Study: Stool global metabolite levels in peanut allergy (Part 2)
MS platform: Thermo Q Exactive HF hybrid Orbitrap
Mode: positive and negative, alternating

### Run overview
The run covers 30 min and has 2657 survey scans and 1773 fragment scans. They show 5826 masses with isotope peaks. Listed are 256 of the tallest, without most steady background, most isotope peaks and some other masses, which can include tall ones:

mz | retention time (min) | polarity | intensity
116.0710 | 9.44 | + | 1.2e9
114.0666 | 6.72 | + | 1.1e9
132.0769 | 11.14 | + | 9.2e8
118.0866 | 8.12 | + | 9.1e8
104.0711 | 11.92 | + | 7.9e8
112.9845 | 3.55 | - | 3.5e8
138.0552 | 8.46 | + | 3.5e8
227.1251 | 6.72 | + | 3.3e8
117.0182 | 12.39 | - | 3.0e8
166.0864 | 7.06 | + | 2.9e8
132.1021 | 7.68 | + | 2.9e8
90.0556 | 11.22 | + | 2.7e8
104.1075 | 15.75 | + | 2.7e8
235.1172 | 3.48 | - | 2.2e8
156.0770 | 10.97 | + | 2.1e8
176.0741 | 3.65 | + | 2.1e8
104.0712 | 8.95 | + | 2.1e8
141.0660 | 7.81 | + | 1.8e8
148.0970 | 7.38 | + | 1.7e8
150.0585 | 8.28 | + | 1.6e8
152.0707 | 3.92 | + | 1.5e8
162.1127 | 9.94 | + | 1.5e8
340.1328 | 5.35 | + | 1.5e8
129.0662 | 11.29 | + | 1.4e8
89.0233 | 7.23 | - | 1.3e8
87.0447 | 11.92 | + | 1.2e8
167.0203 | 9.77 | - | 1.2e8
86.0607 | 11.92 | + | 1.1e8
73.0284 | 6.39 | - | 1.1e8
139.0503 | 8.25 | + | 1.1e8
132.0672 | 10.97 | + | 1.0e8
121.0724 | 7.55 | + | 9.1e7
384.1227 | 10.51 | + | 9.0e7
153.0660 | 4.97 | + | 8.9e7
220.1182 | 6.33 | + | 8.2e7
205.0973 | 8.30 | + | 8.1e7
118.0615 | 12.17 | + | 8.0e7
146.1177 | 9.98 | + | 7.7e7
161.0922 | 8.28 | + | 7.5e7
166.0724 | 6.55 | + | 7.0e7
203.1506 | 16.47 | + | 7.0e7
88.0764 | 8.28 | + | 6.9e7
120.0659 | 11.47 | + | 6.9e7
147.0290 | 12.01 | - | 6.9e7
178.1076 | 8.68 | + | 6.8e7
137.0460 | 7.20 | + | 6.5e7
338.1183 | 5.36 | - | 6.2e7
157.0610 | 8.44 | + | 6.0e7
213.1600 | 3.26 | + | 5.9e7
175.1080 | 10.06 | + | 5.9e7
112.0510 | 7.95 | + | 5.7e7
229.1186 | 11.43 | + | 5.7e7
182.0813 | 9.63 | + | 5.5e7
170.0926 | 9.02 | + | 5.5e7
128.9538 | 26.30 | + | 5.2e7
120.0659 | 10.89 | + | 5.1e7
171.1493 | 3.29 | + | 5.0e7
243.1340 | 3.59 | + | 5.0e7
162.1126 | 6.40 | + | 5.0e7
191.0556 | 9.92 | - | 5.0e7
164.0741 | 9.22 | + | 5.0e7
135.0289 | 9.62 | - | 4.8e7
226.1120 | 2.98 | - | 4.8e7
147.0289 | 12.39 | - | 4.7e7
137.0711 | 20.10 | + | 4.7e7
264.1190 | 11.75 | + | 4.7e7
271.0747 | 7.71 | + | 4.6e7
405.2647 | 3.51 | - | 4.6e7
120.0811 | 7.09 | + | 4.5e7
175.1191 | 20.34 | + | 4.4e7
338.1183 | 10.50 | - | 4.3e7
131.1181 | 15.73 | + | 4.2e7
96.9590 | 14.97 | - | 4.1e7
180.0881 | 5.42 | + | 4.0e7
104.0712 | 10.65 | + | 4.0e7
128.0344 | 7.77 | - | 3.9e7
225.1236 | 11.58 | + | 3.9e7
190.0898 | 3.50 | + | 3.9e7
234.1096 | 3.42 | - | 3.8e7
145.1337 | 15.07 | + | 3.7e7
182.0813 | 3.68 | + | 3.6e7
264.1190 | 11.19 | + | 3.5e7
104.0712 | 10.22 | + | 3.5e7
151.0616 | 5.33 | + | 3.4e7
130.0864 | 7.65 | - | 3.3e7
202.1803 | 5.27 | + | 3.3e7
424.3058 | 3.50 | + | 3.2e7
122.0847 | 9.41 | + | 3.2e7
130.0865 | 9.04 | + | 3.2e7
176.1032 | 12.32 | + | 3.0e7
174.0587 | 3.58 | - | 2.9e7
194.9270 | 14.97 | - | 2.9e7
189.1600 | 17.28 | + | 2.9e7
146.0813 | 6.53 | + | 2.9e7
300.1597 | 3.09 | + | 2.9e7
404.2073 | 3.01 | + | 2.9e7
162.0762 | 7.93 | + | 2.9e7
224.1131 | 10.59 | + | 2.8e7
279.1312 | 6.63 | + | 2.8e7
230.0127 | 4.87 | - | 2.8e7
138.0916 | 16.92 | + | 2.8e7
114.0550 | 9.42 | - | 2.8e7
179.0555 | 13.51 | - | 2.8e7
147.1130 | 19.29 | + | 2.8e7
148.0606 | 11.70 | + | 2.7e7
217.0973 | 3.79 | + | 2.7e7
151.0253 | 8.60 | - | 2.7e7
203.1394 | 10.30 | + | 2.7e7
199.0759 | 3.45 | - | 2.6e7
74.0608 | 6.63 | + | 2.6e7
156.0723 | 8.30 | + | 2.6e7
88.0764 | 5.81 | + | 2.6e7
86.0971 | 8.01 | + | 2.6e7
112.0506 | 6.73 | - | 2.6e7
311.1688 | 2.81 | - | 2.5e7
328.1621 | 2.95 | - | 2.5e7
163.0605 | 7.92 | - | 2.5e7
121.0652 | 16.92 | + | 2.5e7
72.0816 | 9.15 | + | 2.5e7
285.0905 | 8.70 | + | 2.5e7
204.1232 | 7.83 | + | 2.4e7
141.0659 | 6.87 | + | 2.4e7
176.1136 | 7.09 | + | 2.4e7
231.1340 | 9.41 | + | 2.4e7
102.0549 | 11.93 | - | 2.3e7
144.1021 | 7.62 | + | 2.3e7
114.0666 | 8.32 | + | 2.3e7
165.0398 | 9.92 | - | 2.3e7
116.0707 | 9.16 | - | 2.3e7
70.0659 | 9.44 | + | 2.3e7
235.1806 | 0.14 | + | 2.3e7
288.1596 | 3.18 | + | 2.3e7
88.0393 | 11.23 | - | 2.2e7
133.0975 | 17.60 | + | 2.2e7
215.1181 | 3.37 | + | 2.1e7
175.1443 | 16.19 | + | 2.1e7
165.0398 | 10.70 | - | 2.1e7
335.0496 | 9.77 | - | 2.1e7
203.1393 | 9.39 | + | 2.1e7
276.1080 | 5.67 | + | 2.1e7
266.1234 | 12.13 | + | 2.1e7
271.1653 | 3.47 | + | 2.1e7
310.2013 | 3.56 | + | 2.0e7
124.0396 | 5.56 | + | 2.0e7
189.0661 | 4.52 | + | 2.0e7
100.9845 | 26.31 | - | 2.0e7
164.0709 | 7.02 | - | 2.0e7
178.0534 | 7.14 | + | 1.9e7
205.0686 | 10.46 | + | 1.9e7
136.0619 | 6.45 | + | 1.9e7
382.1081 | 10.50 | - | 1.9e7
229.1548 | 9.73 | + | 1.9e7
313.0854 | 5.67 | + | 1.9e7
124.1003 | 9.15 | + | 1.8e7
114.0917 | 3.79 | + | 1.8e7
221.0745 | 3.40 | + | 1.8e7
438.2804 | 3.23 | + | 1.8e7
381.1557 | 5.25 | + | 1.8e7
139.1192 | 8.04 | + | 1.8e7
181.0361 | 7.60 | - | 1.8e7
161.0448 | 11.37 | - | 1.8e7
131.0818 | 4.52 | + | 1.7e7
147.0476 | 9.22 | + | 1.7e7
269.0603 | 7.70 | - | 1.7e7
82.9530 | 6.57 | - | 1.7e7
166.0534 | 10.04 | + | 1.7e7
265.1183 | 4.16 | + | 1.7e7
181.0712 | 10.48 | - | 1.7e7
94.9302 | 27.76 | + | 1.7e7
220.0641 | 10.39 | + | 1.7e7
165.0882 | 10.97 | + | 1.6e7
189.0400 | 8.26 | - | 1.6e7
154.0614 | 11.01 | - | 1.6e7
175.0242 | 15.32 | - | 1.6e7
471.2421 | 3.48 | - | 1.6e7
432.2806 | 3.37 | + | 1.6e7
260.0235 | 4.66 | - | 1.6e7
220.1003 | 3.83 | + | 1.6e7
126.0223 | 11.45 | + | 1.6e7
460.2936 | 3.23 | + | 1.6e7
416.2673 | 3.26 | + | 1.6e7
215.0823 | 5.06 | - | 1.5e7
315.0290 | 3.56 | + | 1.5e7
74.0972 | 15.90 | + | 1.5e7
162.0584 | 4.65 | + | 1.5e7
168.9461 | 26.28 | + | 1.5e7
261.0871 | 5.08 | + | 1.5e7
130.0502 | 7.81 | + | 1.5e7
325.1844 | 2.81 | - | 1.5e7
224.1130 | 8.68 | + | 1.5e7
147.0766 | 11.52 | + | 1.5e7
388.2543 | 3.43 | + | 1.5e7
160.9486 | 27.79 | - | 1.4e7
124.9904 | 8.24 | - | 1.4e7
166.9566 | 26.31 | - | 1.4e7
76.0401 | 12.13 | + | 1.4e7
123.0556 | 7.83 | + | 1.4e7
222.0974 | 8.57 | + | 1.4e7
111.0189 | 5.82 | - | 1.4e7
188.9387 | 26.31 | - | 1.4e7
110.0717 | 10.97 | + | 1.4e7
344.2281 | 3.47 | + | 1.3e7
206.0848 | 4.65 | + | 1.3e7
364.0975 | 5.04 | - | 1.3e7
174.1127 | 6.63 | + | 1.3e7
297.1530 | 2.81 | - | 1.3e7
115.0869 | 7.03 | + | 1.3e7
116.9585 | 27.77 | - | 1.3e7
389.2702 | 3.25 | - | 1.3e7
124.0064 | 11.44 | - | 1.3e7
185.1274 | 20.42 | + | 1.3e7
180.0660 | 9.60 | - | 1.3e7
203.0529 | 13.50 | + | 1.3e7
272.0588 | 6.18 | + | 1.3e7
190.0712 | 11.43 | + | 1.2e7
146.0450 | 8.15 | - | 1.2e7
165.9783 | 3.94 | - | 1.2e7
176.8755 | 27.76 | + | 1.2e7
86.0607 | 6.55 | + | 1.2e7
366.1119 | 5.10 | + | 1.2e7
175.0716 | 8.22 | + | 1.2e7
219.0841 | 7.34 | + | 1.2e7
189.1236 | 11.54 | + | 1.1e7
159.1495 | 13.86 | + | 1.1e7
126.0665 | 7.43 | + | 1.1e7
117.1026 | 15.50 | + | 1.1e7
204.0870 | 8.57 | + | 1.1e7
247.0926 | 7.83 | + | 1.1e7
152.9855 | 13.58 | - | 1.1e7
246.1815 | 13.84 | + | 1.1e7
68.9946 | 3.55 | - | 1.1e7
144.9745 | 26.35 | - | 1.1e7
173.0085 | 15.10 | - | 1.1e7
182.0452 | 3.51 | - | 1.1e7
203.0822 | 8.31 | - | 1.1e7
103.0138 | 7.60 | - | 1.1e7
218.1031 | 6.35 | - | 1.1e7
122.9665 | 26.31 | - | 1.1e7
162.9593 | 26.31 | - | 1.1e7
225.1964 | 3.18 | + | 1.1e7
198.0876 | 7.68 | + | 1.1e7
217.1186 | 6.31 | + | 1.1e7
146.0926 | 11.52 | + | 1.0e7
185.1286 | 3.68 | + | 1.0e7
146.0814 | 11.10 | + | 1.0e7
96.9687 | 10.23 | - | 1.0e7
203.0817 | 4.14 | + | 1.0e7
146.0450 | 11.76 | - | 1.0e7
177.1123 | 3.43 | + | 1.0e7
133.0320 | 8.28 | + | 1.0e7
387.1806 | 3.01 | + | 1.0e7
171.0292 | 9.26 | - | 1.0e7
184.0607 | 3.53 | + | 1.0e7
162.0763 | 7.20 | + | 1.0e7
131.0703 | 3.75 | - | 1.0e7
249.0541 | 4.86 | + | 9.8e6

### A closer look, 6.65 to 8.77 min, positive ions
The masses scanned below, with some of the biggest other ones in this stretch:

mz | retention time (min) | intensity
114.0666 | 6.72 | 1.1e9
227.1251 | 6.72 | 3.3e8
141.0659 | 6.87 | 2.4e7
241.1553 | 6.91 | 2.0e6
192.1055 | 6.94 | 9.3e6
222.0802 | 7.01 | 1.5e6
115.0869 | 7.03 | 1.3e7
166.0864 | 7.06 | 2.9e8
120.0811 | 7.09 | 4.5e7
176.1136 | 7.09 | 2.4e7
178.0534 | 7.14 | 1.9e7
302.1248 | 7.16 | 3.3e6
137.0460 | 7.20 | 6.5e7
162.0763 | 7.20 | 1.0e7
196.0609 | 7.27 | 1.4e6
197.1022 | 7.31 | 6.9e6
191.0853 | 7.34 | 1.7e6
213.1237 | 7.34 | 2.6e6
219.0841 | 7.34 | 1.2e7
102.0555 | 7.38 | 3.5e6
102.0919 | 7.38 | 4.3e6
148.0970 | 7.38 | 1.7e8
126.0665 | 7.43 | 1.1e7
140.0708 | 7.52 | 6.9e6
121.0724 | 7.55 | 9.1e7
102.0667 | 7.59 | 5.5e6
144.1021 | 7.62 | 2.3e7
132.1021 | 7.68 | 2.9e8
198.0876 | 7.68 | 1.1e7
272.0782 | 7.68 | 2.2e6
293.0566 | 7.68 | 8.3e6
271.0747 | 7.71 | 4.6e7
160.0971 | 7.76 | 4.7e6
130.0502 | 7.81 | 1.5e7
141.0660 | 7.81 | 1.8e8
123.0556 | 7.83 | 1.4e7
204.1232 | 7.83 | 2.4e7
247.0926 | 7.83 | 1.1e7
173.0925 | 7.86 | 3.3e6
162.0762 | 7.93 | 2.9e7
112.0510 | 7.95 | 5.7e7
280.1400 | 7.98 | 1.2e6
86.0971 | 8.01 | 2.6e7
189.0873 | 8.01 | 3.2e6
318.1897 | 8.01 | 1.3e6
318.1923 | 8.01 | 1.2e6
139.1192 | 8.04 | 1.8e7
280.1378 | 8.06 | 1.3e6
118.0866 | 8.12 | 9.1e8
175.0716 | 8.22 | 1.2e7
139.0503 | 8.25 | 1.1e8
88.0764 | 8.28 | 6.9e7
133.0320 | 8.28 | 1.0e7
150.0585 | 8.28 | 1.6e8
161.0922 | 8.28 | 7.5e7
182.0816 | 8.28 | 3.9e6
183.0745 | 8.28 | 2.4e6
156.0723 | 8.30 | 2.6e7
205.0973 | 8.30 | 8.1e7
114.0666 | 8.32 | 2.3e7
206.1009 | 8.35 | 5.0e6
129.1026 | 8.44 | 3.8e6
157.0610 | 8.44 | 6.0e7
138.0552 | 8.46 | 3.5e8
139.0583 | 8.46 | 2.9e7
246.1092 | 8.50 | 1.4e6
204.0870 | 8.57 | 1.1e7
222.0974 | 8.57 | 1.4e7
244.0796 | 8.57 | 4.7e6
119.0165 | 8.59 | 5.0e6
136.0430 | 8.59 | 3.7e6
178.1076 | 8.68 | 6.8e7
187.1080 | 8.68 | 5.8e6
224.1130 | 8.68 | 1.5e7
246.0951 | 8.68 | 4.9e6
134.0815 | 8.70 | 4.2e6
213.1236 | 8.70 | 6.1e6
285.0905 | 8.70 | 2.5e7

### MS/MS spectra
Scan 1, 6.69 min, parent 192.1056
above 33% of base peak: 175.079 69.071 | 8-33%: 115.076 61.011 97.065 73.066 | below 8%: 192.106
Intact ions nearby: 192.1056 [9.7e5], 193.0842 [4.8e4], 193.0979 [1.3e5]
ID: The ion is C8H18NO2S+.
Peak formulas, by exact mass:
192.106 = C8H18NO2S+ precursor
175.079 = C8H15O2S+
115.076 = C6H11O2+
97.065 = C6H9O+
73.066 = C4H9O+
69.071 = C5H9+
61.011 = C2H5S+

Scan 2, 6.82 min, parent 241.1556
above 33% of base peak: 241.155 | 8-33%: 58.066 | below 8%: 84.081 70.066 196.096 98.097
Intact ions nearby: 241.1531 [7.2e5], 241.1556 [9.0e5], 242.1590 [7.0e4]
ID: The ion is C12H21N2O3+.
Peak formulas, by exact mass:
241.155 = C12H21N2O3+ precursor
196.096 = C10H14NO3+
98.097 = C6H12N+
84.081 = C5H10N+
70.066 = C4H8N+
58.066 = C3H8N+

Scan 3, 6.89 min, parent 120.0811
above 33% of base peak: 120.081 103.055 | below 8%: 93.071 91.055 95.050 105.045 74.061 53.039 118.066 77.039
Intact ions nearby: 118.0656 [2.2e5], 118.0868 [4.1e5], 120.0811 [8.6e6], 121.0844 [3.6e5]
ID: The ion is C8H10N+. Possibly formed in the source.
Peak formulas, by exact mass:
120.081 = C8H10N+ precursor
103.055 = C8H7+
93.071 = C7H9+
91.055 = C7H7+

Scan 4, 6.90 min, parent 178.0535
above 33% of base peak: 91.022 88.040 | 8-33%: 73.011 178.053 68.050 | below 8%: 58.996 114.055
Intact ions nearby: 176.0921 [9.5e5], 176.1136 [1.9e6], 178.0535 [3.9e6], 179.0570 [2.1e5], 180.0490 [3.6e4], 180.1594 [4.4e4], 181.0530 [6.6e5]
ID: The ion is C6H12NO3S+. Likely class: Carboxylic acids and derivatives.
Peak formulas, by exact mass:
178.053 = C6H12NO3S+ precursor
114.055 = C5H8NO2+
91.022 = C3H7OS+
88.040 = C3H6NO2+
73.011 = C3H5S+
68.050 = C4H6N+
58.996 = C2H3S+

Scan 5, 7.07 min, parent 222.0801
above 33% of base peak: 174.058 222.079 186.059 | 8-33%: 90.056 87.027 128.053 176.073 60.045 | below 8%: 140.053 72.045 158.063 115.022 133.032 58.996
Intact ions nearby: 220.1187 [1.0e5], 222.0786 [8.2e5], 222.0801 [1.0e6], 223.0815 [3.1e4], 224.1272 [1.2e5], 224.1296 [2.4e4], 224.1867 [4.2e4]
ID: Likely formula C8H15NO4S ([M+H]+, ion C8H16NO4S+). Likely class: Carboxylic acids and derivatives.
Possible structures for C8H15NO4S [M+H]+ (probability):
0.15 CC1(C)SC(C(O)CO)NC1C(=O)O (in silico)
0.04 CC1(C)SC(CO)(CO)NC1C(=O)O
0.81 other
Peak formulas, by exact mass:
222.079 = C8H16NO4S+ precursor
186.059 = C8H12NO2S+
174.058 = C7H12NO2S+
158.063 = C7H12NOS+
140.053 = C7H10NS+
133.032 = C5H9O2S+
128.053 = C6H10NS+
115.022 = C5H7OS+
90.056 = C3H8NO2+
87.027 = C4H7S+
72.045 = C3H6NO+
60.045 = C2H6NO+
58.996 = C2H3S+

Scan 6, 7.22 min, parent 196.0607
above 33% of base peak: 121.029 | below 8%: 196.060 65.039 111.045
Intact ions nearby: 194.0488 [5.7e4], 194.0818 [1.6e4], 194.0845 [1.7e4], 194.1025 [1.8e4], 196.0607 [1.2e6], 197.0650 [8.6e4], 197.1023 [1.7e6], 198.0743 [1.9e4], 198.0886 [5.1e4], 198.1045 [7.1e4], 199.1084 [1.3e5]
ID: The ion is C9H10NO4+.
Peak formulas, by exact mass:
196.060 = C9H10NO4+ precursor
121.029 = C7H5O2+
65.039 = C5H5+

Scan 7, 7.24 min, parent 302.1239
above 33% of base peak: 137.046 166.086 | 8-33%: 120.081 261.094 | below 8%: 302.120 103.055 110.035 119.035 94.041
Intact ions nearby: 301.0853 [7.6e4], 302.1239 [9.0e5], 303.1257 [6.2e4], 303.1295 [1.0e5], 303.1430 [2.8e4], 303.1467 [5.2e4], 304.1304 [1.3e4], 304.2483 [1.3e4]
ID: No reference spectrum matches. No formula scored well. Low-mass fragments fit 120.081 C8H10N+, 103.055 C8H7+. Possible markers: 120.081 (phenylalanine immonium).

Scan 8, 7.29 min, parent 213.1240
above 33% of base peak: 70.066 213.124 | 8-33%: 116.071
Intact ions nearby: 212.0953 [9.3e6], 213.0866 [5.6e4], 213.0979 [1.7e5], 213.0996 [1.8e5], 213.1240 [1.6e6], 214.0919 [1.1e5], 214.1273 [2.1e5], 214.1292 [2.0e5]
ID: Tentative composition C10H17N2O3+. Likely class: Carboxylic acids and derivatives.
Possible structures for C10H16N2O3 [M+H]+ (probability):
0.36 Pro-Pro, O=C(O)C1CCCN1C(=O)C1CCCN1
0.64 other
Peak formulas, by exact mass:
213.124 = C10H17N2O3+ precursor
116.071 = C5H10NO2+
70.066 = C4H8N+

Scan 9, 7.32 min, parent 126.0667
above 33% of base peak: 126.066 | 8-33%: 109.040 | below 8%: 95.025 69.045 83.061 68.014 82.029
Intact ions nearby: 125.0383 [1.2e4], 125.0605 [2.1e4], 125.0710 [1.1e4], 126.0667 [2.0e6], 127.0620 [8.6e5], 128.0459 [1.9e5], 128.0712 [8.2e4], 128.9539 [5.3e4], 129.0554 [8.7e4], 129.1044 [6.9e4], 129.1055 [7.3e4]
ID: The ion is C5H8N3O+. Likely class: Diazines.
Peak formulas, by exact mass:
126.066 = C5H8N3O+ precursor
109.040 = C5H5N2O+
95.025 = C4H3N2O+
69.045 = C3H5N2+

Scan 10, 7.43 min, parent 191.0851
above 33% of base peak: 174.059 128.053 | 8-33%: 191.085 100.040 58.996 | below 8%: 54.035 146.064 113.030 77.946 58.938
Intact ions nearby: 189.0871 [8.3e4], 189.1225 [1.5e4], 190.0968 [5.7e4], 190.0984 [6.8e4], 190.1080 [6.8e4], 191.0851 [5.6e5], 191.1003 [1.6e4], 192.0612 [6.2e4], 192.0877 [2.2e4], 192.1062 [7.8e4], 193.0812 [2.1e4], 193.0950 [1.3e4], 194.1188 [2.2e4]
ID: Tentative composition C7H15N2O2S+. Likely class: Carboxylic acids and derivatives.
Possible structures for C7H14N2O2S [M+H]+ (probability):
0.18 2-(3-aminopropyl)-1,3-thiazolidine-4-carboxylic acid, NCCCC1NC(C(=O)O)CS1
0.04 CC1(C)SC(CN)NC1C(=O)O
0.78 other
Peak formulas, by exact mass:
191.085 = C7H15N2O2S+ precursor
174.059 = C7H12NO2S+
128.053 = C6H10NS+
100.040 = C4H6NO2+
58.996 = C2H3S+

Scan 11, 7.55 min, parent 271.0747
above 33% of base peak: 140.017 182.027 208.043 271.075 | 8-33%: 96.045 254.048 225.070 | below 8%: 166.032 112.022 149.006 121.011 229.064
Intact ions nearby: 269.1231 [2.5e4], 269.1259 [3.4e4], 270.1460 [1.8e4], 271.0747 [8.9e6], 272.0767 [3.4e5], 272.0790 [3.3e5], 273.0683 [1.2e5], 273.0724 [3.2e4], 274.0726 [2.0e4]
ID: [M+H]+ of C11H14N2O4S, probably 3-(Cystein-S-yl)paracetamol, CC(=O)Nc1ccc(O)c(SCC(N)C(=O)O)c1. Likely class: Carboxylic acids and derivatives.
Possible structures for C11H14N2O4S [M+H]+ (probability):
0.75 3-(Cystein-S-yl)paracetamol, CC(=O)Nc1ccc(O)c(SCC(N)C(=O)O)c1
0.04 CC(=O)Nc1ccc(O)cc1SCC(N)C(=O)O
0.21 other
Peak formulas, by exact mass:
271.075 = C11H15N2O4S+ precursor
254.048 = C11H12NO4S+
225.070 = C10H13N2O2S+
208.043 = C10H10NO2S+
182.027 = C8H8NO2S+ (piece *Sc1cc(NC(C)=O)ccc1O)
166.032 = C8H8NOS+
149.006 = C8H5OS+
140.017 = C6H6NOS+
112.022 = C5H6NS+
96.045 = C5H6NO+

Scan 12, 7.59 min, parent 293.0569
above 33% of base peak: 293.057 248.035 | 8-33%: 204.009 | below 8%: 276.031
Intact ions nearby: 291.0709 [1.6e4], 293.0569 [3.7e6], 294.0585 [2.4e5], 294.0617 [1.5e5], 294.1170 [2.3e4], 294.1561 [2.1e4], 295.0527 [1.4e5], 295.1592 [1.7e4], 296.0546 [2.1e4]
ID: Comes out with scan 11, and together they fit one molecule, C11H14N2O4S, as [M+H]+ there and [M+Na]+ here. [M+Na]+ of C11H14N2O4S, probably 3-(Cystein-S-yl)paracetamol, CC(=O)Nc1ccc(O)c(SCC(N)C(=O)O)c1.
Possible structures for C11H14N2O4S [M+Na]+ (probability):
0.75 3-(Cystein-S-yl)paracetamol, CC(=O)Nc1ccc(O)c(SCC(N)C(=O)O)c1
0.25 other
Peak formulas, by exact mass:
293.057 = C11H14N2NaO4S+ precursor
276.031 = C11H11NNaO4S+
248.035 = C10H11NNaO3S+
204.009 = C8H7NNaO2S+

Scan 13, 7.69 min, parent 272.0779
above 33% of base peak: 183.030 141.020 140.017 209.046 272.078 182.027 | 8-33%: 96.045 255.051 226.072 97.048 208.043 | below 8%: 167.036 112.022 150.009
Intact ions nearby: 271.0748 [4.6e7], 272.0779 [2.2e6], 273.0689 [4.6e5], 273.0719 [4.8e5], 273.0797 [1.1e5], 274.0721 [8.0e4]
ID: The ion is C11H15N2O4S+. What was isolated is the M+1 isotope of that ion.

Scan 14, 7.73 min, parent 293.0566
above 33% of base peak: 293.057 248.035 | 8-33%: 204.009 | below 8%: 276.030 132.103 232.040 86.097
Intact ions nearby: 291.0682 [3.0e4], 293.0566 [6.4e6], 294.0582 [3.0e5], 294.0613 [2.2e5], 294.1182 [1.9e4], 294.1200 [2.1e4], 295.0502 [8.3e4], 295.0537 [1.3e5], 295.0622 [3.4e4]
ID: Comes out with scan 11, and together they fit one molecule, C11H14N2O4S, as [M+H]+ there and [M+Na]+ here. [M+Na]+ of C11H14N2O4S, probably 3-(Cystein-S-yl)paracetamol, CC(=O)Nc1ccc(O)c(SCC(N)C(=O)O)c1.
Possible structures for C11H14N2O4S [M+Na]+ (probability):
0.75 3-(Cystein-S-yl)paracetamol, CC(=O)Nc1ccc(O)c(SCC(N)C(=O)O)c1
0.25 other
Peak formulas, by exact mass:
293.057 = C11H14N2NaO4S+ precursor
276.030 = C11H11NNaO4S+
248.035 = C10H11NNaO3S+
204.009 = C8H7NNaO2S+

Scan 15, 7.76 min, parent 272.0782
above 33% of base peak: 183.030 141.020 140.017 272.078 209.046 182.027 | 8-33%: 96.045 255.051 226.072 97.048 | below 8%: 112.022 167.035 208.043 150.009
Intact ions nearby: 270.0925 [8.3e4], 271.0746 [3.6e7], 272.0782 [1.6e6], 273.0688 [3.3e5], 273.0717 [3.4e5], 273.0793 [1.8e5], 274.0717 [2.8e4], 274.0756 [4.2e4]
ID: The ion is C11H15N2O4S+. What was isolated is the M+1 isotope of that ion.

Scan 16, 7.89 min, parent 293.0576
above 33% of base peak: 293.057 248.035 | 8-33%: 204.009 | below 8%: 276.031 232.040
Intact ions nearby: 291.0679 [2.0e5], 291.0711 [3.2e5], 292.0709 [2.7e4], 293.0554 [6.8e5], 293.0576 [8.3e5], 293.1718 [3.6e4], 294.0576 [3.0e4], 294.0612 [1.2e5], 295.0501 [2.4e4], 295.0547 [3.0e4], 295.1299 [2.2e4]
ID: This mass peaks at the same time as that of scan 11, and together they fit one molecule, C11H14N2O4S, as [M+H]+ there and [M+Na]+ here. [M+Na]+ of C11H14N2O4S, probably 3-(Cystein-S-yl)paracetamol, CC(=O)Nc1ccc(O)c(SCC(N)C(=O)O)c1. This scan alone may not settle the call.
Possible structures for C11H14N2O4S [M+Na]+ (probability):
0.70 3-(Cystein-S-yl)paracetamol, CC(=O)Nc1ccc(O)c(SCC(N)C(=O)O)c1
0.30 other
Peak formulas, by exact mass:
293.057 = C11H14N2NaO4S+ precursor
276.031 = C11H11NNaO4S+
248.035 = C10H11NNaO3S+
204.009 = C8H7NNaO2S+

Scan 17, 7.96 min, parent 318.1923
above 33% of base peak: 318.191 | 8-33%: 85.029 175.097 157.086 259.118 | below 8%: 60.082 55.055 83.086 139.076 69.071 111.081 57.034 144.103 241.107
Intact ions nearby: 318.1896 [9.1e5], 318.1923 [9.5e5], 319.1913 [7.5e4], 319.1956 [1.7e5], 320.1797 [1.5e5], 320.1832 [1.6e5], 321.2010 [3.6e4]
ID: A weak lead: CAR 8:1;O2, C15H27NO6, [M+H]+.
Peak formulas, by exact mass:
318.191 = C15H28NO6+ precursor
259.118 = C12H19O6+
241.107 = C12H17O5+
175.097 = C8H15O4+
157.086 = C8H13O3+
144.103 = C7H14NO2+
139.076 = C8H11O2+
111.081 = C7H11O+
85.029 = C4H5O2+
83.086 = C6H11+
69.071 = C5H9+
60.082 = C3H10N+
57.034 = C3H5O+
55.055 = C4H7+

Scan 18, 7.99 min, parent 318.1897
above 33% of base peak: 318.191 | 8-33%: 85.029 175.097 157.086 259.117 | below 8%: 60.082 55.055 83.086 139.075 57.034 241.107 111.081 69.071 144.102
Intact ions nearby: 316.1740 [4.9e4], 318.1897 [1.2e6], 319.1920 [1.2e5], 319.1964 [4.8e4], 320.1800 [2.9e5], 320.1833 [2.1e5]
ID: A weak lead: CAR 8:1;O2, C15H27NO6, [M+H]+.
Peak formulas, by exact mass:
318.191 = C15H28NO6+ precursor
259.117 = C12H19O6+
241.107 = C12H17O5+
175.097 = C8H15O4+
157.086 = C8H13O3+
144.102 = C7H14NO2+
139.075 = C8H11O2+
111.081 = C7H11O+
85.029 = C4H5O2+
83.086 = C6H11+
69.071 = C5H9+
60.082 = C3H10N+
57.034 = C3H5O+
55.055 = C4H7+

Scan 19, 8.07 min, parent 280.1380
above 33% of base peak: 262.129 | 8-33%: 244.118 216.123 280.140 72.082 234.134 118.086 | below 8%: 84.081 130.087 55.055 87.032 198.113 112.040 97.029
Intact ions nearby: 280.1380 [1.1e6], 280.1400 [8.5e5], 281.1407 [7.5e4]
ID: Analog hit: a known compound | CC(C)(C)C(N)C(=O)OCC(=O)C(O)C(O)C(O)CO | [M+H]+ | delta -14.0157 | -CH2. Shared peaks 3, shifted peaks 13. Formula C11H21NO7, [M+H]+. Treat the relationship as a lead only.
Peak formulas, by exact mass:
280.140 = C11H22NO7+ precursor
262.129 = C11H20NO6+
244.118 = C11H18NO5+
234.134 = C10H20NO5+
216.123 = C10H18NO4+
198.113 = C10H16NO3+
130.087 = C6H12NO2+
118.086 = C5H12NO2+
97.029 = C5H5O2+
84.081 = C5H10N+
72.082 = C4H10N+
55.055 = C4H7+

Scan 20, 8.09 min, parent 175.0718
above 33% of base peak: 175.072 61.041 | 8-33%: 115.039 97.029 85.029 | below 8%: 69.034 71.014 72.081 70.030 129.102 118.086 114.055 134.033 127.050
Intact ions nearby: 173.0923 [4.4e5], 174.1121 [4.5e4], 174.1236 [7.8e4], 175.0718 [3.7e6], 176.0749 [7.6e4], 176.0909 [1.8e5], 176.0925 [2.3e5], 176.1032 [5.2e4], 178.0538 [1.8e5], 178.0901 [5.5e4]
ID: Likely formula C6H10N2O4 ([M+H]+, ion C6H11N2O4+).
Possible structures for C6H10N2O4 [M+H]+ (probability):
0.09 NC1=NC2OCC(O)C(O)C2O1
0.09 NC1=NC2OC(CO)C(O)C2O1
0.08 NC1=NC2OCC(O)(CO)C2O1
0.74 other
Peak formulas, by exact mass:
175.072 = C6H11N2O4+ precursor
127.050 = C5H7N2O2+
115.039 = C5H7O3+
114.055 = C5H8NO2+
97.029 = C5H5O2+
85.029 = C4H5O2+
72.081 = C4H10N+
71.014 = C3H3O2+
70.030 = C3H4NO+
69.034 = C4H5O+

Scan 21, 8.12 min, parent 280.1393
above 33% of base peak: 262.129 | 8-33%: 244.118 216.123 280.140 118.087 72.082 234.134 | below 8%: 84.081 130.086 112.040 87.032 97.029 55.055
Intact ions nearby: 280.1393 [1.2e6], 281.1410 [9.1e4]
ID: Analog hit: a known compound | CC(C)CC(NC(C=O)C(O)C(O)C(O)CO)C(=O)O | [M+H]+ | delta -14.0157 | -CH2. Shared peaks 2, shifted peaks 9. Formula C11H21NO7, [M+H]+. The formula is firmer than the structure.
Peak formulas, by exact mass:
280.140 = C11H22NO7+ precursor
262.129 = C11H20NO6+
244.118 = C11H18NO5+
234.134 = C10H20NO5+
216.123 = C10H18NO4+
118.087 = C5H12NO2+
97.029 = C5H5O2+
72.082 = C4H10N+

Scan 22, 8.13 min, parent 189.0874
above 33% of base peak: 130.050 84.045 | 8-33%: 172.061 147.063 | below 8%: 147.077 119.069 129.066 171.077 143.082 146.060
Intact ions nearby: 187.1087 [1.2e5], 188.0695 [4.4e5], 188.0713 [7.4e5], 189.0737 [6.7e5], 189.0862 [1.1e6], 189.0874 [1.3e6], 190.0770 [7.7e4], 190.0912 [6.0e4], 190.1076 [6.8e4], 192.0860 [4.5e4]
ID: Putatively Aceglutamide (C7H12N2O4, [M+H]+): CC(=O)NC(CCC(N)=O)C(=O)O. (Organic acids and derivatives > Carboxylic acids and derivatives).
Peak formulas, by exact mass:
172.061 = C7H10NO4+
171.077 = C7H11N2O3+
147.077 = C5H11N2O3+
143.082 = C6H11N2O2+
130.050 = C5H8NO3+
129.066 = C5H9N2O2+
84.045 = C4H6NO+

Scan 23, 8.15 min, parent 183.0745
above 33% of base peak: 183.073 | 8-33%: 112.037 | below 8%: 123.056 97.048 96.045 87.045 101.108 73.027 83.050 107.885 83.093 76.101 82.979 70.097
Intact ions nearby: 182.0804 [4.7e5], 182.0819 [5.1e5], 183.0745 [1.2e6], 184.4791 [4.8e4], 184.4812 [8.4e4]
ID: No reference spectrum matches. No formula scored well. Low-mass fragments fit 87.045 C4H7O2+.

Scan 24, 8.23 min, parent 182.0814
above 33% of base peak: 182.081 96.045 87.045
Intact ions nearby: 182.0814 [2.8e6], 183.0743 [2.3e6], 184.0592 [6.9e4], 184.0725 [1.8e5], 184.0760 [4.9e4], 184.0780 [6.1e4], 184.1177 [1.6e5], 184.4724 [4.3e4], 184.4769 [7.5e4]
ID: Likely formula C9H11NO3 ([M+H]+, ion C9H12NO3+).
Possible structures for C9H11NO3 [M+H]+ (probability):
0.06 4-pyridin-2-yloxybutanoic acid, O=C(O)CCCOc1ccccn1
0.05 4-(1,3-dioxolan-2-ylmethoxy)pyridine, c1cc(OCC2OCCO2)ccn1
0.03 CNC1=CC2OC2(C=CC(=O)O)C1
0.86 other
Peak formulas, by exact mass:
182.081 = C9H12NO3+ precursor
96.045 = C5H6NO+
87.045 = C4H7O2+

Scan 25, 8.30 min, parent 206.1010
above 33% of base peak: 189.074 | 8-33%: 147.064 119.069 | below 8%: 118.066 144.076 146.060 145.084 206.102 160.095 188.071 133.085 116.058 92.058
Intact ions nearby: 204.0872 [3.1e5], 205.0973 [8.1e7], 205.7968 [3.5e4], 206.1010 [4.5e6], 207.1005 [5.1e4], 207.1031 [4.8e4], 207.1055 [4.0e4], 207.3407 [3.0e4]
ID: Reads as magnesium adduct ion (MgC8H17NO2Na+).

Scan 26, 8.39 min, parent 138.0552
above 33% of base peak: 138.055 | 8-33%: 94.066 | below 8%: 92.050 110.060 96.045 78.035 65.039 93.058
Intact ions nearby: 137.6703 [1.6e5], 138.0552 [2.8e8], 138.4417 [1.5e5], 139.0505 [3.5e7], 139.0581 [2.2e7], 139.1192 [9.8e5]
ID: The ion is C7H8NO2+. Likely class: Pyridines and derivatives. Possibly formed in the source.
Peak formulas, by exact mass:
138.055 = C7H8NO2+ precursor
110.060 = C6H8NO+
96.045 = C5H6NO+
94.066 = C6H8N+
92.050 = C6H6N+
78.035 = C5H4N+
65.039 = C5H5+

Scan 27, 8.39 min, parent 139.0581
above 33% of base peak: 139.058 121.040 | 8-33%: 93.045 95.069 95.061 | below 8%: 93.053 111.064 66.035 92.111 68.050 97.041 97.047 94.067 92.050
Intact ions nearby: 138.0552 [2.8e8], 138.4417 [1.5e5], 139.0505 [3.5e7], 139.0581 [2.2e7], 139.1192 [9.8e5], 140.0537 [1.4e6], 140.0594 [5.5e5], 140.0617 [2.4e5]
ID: The ion is C7H8NO2+. What was isolated is the M+1 isotope of that ion. The spectrum may be mixed.

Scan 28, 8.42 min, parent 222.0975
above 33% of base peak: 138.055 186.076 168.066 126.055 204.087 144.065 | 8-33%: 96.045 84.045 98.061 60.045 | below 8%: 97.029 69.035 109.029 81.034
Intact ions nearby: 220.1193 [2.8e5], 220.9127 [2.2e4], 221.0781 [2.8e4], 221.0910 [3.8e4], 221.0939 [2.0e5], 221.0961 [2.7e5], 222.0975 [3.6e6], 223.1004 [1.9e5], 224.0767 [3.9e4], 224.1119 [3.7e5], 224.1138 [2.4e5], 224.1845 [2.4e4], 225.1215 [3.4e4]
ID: Putatively N-acetylglucosamine (C8H15NO6, [M+H]+): CC(=O)NC1C(O)OC(CO)C(O)C1O The isomer N-Acetyl-D-Mannosamine (CC(=O)NC(C=O)C(O)C(O)C(O)CO) fits about as well. (Organic oxygen compounds / Organooxygen compounds).
Peak formulas, by exact mass:
204.087 = C8H14NO5+
186.076 = C8H12NO4+
168.066 = C8H10NO3+
144.065 = C6H10NO3+
138.055 = C7H8NO2+
126.055 = C6H8NO2+
109.029 = C6H5O2+
98.061 = C5H8NO+
97.029 = C5H5O2+
96.045 = C5H6NO+
84.045 = C4H6NO+
81.034 = C5H5O+
69.035 = C4H5O+
60.045 = C2H6NO+

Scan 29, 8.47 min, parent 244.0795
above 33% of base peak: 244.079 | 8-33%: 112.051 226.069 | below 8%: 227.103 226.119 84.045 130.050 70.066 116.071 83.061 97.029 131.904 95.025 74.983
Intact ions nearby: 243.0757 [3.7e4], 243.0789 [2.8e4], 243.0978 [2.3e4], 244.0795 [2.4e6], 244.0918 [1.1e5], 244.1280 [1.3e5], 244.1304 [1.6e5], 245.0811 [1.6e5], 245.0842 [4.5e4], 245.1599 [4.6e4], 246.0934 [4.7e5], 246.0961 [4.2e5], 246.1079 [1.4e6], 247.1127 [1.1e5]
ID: Comes out with scan 28, and together they fit one molecule, C8H15NO6, as [M+H]+ there and [M+Na]+ here. Likely N-acetylglucosamine, CC(=O)NC1C(O)OC(CO)C(O)C1O or a close isomer (C8H15NO6, [M+Na]+). Likely class: Organooxygen compounds. This ion alone may not settle the call.
Peak formulas, by exact mass:
244.079 = C8H15NNaO6+ precursor
226.069 = C8H13NNaO5+
130.050 = C5H8NO3+
116.071 = C5H10NO2+
97.029 = C5H5O2+
84.045 = C4H6NO+
70.066 = C4H8N+

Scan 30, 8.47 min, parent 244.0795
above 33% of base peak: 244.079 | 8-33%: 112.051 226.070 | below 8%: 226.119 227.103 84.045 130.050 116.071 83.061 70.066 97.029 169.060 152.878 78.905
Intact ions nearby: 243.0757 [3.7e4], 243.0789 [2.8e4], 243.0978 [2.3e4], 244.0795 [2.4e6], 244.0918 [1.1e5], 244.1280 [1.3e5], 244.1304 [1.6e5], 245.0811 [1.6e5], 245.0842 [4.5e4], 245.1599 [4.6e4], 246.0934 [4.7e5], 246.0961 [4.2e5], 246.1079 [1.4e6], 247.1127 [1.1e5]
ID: Comes out with scan 28, and the two masses fit one molecule, C8H15NO6, as [M+H]+ there and [M+Na]+ here. Likely N-acetylglucosamine, CC(=O)NC1C(O)OC(CO)C(O)C1O or a close isomer (C8H15NO6, [M+Na]+). Likely class: Organooxygen compounds. This ion alone may not settle the call.
Peak formulas, by exact mass:
244.079 = C8H15NNaO6+ precursor
226.070 = C8H13NNaO5+
130.050 = C5H8NO3+
116.071 = C5H10NO2+
97.029 = C5H5O2+
84.045 = C4H6NO+
70.066 = C4H8N+

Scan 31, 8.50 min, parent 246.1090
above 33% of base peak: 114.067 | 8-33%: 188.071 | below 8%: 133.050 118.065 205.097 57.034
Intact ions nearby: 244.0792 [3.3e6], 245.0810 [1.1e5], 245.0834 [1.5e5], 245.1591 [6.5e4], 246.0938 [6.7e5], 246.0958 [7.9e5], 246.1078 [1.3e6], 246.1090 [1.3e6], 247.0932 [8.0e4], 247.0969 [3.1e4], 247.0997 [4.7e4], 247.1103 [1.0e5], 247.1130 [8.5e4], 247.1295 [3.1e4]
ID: Likely formula C9H15N3O5 ([M+H]+, ion C9H16N3O5+). The spectrum may be mixed.
Peak formulas, by exact mass:
114.067 = C4H8N3O+

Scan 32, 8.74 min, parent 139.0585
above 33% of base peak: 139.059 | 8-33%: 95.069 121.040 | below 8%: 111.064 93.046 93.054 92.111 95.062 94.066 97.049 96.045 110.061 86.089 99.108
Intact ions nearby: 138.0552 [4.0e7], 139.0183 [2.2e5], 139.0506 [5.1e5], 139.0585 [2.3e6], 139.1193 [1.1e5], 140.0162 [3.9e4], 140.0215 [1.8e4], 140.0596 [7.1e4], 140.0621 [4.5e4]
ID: Tentative composition C7H8NO2+. What was isolated is the M+1 isotope of that ion.

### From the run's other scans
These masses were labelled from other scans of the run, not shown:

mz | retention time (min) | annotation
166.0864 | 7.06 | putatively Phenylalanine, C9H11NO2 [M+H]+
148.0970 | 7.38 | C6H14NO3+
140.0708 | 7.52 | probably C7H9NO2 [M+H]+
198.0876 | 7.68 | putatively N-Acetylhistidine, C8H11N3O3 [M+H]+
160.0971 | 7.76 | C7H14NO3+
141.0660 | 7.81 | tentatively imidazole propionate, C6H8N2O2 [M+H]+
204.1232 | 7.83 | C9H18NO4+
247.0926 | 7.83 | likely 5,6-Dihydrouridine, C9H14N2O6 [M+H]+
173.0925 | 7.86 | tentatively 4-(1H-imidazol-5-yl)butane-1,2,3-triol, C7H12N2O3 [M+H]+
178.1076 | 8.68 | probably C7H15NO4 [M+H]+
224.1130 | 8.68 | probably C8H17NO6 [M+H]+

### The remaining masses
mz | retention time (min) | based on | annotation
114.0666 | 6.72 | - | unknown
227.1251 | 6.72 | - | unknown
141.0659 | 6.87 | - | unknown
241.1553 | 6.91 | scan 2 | C12H21N2O3+
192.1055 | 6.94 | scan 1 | C8H18NO2S+
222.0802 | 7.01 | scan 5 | probably C8H15NO4S [M+H]+
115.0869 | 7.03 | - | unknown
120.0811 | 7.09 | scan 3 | C8H10N+
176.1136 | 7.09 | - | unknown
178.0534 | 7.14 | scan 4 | C6H12NO3S+
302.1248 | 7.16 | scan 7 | unknown
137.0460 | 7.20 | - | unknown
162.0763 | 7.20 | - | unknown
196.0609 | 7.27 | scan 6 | C9H10NO4+
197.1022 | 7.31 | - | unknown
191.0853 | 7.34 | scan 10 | tentatively C7H15N2O2S+
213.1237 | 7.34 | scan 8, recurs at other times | tentatively C10H17N2O3+ (perhaps background, or a peak's tail)
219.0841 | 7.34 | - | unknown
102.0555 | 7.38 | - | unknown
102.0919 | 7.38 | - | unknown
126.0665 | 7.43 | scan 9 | C5H8N3O+
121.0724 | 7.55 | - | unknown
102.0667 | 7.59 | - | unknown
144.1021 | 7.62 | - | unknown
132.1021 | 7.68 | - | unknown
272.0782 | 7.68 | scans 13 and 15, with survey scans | probably an isotope peak of 271.0747
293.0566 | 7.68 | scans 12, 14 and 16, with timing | probably [M+Na]+ of the molecule that gives 271.0747 (likely 3-(Cystein-S-yl)paracetamol)
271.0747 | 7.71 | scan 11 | likely 3-(Cystein-S-yl)paracetamol, C11H14N2O4S [M+H]+
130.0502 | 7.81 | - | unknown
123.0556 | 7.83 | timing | probably [M+H-H2O]+ of the molecule that gives 141.0660 (tentatively imidazole propionate)
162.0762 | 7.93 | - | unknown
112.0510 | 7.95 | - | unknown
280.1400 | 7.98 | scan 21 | probably C11H21NO7 [M+H]+
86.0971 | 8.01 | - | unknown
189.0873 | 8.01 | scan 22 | putatively Aceglutamide, C7H12N2O4 [M+H]+
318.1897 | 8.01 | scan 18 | tentatively CAR 8:1;O2, C15H27NO6 [M+H]+
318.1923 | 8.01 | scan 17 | tentatively CAR 8:1;O2, C15H27NO6 [M+H]+
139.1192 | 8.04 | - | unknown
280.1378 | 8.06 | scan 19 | probably C11H21NO7 [M+H]+
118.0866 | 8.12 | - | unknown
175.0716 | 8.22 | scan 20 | probably C6H10N2O4 [M+H]+
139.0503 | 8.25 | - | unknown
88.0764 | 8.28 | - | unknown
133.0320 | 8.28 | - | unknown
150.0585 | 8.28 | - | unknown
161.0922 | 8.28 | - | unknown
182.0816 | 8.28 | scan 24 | probably C9H11NO3 [M+H]+
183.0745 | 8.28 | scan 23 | unknown
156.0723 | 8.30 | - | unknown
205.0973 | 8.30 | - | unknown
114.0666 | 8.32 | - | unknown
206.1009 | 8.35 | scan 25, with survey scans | probably an isotope peak of 205.0973
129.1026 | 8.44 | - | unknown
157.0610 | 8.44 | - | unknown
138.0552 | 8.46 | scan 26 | C7H8NO2+
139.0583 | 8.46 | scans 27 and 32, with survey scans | probably an isotope peak of 138.0552
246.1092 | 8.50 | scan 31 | probably C9H15N3O5 [M+H]+ (the spectrum may be mixed)
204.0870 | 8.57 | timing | probably [M+H-H2O]+ of the molecule that gives 222.0974 (putatively N-acetylglucosamine or an isomer)
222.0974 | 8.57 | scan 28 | putatively N-acetylglucosamine or an isomer, C8H15NO6 [M+H]+
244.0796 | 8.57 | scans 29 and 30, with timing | probably [M+Na]+ of the molecule that gives 222.0974 (putatively N-acetylglucosamine or an isomer)
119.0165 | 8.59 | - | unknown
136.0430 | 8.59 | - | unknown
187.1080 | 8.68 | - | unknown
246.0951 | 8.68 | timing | probably [M+Na]+ of the molecule that gives 224.1130 (C8H17NO6)
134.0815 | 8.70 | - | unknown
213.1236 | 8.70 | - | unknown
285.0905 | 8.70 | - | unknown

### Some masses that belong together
- At 7.71 min, 2 masses probably come from one molecule, likely 3-(Cystein-S-yl)paracetamol (C11H14N2O4S): 271.0747 [M+H]+ and 293.0566 [M+Na]+.
- At 7.81 min, 2 masses probably come from one molecule, tentatively imidazole propionate (C6H8N2O2): 141.0660 [M+H]+ and 123.0556 [M+H-H2O]+.
- At 8.57 min, 3 masses probably come from one molecule, putatively N-acetylglucosamine or an isomer (C8H15NO6): 222.0974 [M+H]+, 244.0796 [M+Na]+ and 204.0870 [M+H-H2O]+.
- At 8.68 min, 2 masses probably come from one molecule, C8H17NO6: 224.1130 [M+H]+ and 246.0951 [M+Na]+.